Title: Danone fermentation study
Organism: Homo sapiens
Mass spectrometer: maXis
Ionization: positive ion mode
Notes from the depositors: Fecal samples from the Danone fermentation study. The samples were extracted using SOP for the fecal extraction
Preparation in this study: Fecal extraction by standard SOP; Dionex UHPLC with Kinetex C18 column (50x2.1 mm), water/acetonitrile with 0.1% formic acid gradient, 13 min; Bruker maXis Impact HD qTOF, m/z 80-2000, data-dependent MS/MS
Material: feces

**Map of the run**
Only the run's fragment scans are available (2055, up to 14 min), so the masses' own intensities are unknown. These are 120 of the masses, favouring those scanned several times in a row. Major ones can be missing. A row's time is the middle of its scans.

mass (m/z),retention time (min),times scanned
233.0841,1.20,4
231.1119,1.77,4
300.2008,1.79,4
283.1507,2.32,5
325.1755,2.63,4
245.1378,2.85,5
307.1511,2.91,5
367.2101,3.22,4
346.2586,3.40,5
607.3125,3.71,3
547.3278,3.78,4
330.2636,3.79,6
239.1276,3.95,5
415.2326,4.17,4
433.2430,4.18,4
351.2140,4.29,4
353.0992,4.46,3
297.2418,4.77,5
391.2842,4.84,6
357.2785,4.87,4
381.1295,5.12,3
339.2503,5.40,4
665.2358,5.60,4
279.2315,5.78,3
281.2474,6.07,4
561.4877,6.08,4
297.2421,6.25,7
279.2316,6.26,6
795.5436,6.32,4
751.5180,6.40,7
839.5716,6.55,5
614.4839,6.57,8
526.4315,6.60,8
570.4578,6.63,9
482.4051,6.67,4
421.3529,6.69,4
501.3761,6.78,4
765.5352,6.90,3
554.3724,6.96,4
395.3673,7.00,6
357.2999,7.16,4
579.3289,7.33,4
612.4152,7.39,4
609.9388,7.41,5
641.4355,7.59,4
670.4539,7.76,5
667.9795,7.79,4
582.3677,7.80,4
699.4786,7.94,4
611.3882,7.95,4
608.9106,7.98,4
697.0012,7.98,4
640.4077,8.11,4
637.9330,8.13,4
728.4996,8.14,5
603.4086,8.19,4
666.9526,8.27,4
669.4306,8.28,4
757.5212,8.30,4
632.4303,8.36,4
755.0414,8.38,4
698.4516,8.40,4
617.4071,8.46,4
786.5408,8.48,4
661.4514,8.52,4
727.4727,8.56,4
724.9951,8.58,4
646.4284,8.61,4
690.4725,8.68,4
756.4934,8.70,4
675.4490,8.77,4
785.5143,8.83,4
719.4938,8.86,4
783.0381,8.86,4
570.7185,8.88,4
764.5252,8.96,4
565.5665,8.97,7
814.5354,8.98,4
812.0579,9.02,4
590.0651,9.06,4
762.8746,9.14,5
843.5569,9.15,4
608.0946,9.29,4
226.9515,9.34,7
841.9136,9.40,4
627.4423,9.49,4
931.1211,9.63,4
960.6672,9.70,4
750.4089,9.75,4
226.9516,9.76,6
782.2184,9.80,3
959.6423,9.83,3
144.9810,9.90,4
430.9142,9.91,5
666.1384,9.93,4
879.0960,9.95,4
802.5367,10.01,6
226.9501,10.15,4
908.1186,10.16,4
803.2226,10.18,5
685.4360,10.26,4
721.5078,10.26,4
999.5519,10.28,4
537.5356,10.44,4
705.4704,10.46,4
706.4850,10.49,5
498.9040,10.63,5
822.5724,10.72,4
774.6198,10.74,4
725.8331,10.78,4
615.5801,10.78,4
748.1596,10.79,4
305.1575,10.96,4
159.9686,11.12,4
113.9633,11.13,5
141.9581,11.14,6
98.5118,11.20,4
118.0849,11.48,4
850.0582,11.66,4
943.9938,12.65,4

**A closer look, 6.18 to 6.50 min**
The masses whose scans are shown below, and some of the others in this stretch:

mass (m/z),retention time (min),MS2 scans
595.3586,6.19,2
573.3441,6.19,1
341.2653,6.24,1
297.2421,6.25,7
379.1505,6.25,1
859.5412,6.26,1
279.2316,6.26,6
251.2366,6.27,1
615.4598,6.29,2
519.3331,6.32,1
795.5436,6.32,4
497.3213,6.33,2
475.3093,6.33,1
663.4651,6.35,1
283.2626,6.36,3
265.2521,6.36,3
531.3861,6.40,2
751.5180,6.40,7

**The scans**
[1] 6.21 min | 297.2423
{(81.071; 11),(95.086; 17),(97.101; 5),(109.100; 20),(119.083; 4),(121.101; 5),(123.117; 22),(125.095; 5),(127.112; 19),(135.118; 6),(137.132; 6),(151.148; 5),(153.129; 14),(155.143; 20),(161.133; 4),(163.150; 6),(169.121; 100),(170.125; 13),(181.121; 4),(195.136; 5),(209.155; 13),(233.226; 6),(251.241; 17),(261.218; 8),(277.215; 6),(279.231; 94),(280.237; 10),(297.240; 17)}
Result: Losses from the precursor: H2O to 279.231. Ion formula C18H33O3+; adduct and structure open.

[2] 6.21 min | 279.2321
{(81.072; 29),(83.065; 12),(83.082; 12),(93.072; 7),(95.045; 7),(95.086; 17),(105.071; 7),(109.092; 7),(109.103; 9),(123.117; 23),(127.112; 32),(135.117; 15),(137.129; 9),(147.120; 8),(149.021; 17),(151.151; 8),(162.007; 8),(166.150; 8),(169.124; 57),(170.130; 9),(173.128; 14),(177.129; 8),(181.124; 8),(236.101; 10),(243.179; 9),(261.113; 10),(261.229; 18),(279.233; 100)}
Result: Tentative composition C18H31O2+.

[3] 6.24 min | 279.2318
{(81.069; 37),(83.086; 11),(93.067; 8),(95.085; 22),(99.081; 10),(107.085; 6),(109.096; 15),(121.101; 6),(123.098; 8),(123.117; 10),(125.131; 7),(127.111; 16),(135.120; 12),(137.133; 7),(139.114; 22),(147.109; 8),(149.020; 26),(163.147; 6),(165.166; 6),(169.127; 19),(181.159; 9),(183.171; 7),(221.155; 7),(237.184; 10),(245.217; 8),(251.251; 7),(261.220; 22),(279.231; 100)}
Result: Losses from the precursor: C3H6 to 237.184. Assigned product ions: 261.220 C18H29O+, 127.111 C8H15O+, 95.085 C7H11+, 81.069 C6H9+. Ion formula C18H31O2+; adduct and structure open.

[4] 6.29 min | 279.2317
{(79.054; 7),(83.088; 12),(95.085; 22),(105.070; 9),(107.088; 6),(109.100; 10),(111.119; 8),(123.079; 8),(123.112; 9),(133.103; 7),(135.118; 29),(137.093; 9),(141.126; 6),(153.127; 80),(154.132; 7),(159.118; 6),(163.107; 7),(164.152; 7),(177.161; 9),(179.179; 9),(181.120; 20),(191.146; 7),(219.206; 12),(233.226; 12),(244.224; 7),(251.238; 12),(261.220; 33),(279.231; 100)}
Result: Losses from the precursor: H2O to 261.220, CO to 251.238, CH2O2 to 233.226. Ion formula C18H31O2+; adduct and structure open. A better scan would help confirm this.

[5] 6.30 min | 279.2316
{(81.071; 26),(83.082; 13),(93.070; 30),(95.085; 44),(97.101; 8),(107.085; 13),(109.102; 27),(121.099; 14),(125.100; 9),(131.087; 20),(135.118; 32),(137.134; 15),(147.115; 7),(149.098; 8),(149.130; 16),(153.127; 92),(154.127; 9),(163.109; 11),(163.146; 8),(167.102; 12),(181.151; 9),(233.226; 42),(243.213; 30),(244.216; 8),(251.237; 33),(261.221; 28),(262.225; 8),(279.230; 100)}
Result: Losses from the precursor: H2O to 261.221, CO to 251.237, CH2O2 to 233.226. Ion formula C18H31O2+; adduct and structure open. A better scan would help confirm this.

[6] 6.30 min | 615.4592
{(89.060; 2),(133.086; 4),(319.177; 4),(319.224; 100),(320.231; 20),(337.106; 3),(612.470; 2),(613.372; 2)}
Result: Ion formula C36H64NaO6+; adduct and structure open.

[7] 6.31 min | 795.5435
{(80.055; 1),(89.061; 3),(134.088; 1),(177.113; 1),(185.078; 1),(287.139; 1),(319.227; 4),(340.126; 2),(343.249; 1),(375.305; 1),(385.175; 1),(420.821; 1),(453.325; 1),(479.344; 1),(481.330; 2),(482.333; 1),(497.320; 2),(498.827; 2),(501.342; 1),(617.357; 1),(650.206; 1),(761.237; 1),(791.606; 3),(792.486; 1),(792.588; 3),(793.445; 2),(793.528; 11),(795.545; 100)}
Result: Tentative composition C39H80NaO14+. Another ion of the same compound would help confirm this.

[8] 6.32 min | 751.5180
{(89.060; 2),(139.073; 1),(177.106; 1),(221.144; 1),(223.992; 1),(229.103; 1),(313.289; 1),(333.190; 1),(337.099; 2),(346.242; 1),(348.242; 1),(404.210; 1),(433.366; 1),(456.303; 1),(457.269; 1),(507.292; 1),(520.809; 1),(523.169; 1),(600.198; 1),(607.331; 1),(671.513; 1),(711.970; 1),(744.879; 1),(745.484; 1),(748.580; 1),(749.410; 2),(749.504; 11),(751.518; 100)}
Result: Tentative composition C37H76NaO13+. Another ion of the same compound would help confirm this.

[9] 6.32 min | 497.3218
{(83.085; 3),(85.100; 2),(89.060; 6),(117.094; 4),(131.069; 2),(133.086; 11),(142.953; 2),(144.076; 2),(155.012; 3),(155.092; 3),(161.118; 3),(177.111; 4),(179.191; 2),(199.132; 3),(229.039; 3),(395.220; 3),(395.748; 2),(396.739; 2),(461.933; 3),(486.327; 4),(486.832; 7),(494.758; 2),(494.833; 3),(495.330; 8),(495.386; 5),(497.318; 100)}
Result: By mass alone: 155.092 C6H11N4O+, 144.076 C5H10N3O2+, 133.086 C6H13O3+, 89.060 C4H9O2+, 83.085 C6H11+. Commonly read as 133.086 (polyethylene glycol unit), 89.060 (polyethylene glycol unit), though other structures fit.

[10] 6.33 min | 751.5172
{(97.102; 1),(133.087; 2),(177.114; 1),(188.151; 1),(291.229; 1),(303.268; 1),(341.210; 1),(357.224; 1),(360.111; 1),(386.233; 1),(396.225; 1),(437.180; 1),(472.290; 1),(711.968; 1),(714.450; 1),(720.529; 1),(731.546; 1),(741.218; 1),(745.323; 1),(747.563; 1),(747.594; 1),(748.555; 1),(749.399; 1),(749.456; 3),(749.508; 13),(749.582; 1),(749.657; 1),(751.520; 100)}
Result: Tentative composition C37H76NaO13+. Another ion of the same compound would help confirm this.

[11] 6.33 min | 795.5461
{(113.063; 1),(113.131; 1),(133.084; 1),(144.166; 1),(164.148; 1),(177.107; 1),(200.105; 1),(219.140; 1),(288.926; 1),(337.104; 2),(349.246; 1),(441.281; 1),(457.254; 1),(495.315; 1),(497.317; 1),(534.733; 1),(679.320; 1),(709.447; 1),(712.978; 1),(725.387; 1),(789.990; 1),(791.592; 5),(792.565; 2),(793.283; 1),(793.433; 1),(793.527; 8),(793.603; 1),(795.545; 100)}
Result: Tentative composition C39H80NaO14+. Another ion of the same compound would help confirm this.

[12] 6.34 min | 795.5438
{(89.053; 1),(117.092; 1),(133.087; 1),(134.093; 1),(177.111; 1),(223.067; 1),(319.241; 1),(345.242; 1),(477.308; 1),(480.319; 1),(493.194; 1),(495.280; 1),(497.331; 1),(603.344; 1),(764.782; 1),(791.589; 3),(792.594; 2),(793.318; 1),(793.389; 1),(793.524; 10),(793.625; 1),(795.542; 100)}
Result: Tentative composition C39H80NaO14+. Another ion of the same compound would help confirm this.

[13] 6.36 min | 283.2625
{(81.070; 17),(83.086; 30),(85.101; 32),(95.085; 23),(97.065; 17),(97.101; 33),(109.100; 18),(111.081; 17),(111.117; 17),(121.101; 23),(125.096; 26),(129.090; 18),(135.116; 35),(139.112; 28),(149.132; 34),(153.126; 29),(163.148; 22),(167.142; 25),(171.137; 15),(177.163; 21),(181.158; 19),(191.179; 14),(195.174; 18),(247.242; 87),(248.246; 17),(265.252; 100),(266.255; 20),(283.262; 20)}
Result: Ion formula C18H35O2+; adduct and structure open.

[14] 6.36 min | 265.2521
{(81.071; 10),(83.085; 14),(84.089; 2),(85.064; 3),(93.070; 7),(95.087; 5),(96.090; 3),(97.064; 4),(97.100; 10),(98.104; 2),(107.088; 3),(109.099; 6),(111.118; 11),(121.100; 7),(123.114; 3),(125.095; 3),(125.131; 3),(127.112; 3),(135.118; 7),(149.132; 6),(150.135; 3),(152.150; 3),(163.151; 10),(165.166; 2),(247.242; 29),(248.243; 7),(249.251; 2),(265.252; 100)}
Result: Losses from the precursor: H2O to 247.242. Ion formula C18H33O+; adduct and structure open. A better scan would help confirm this.

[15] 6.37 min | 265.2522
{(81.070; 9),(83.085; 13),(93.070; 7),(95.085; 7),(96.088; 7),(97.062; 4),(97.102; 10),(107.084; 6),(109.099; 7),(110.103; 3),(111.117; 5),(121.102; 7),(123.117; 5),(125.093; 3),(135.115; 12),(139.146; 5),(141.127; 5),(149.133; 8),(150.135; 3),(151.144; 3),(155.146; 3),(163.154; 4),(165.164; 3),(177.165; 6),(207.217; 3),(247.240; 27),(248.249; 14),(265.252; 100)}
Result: Losses from the precursor: H2O to 247.240. Ion formula C18H33O+; adduct and structure open. A better scan would help confirm this.

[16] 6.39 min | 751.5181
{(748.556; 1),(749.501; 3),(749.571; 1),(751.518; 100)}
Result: Tentative composition C37H76NaO13+. Another ion of the same compound would help confirm this.

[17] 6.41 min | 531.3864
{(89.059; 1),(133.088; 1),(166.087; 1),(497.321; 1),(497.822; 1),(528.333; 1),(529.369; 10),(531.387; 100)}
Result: Tentative composition C27H56NaO8+. Another ion of the same compound would help confirm this.

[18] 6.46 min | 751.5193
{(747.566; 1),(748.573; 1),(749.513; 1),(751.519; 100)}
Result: Tentative composition C37H76NaO13+. Another ion of the same compound would help confirm this.

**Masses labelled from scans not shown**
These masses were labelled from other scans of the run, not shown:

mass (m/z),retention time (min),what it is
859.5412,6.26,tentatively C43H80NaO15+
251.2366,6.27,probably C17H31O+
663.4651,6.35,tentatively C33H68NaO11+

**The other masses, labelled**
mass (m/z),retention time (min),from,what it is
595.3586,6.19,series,"probably a PEG-type polymer or detergent, in a series with steps of C2H4O"
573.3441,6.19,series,"probably a PEG-type polymer or detergent, in a series with steps of C2H4O"
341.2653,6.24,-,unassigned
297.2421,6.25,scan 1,C18H33O3+
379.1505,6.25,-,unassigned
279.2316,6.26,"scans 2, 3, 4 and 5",tentatively C18H31O2+
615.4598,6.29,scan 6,C36H64NaO6+
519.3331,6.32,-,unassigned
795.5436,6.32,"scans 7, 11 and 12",tentatively C39H80NaO14+
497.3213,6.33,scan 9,unassigned
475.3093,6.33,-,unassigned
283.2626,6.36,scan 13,C18H35O2+
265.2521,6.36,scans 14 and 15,probably C18H33O+
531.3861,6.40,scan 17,tentatively C27H56NaO8+
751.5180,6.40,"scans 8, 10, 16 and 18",tentatively C37H76NaO13+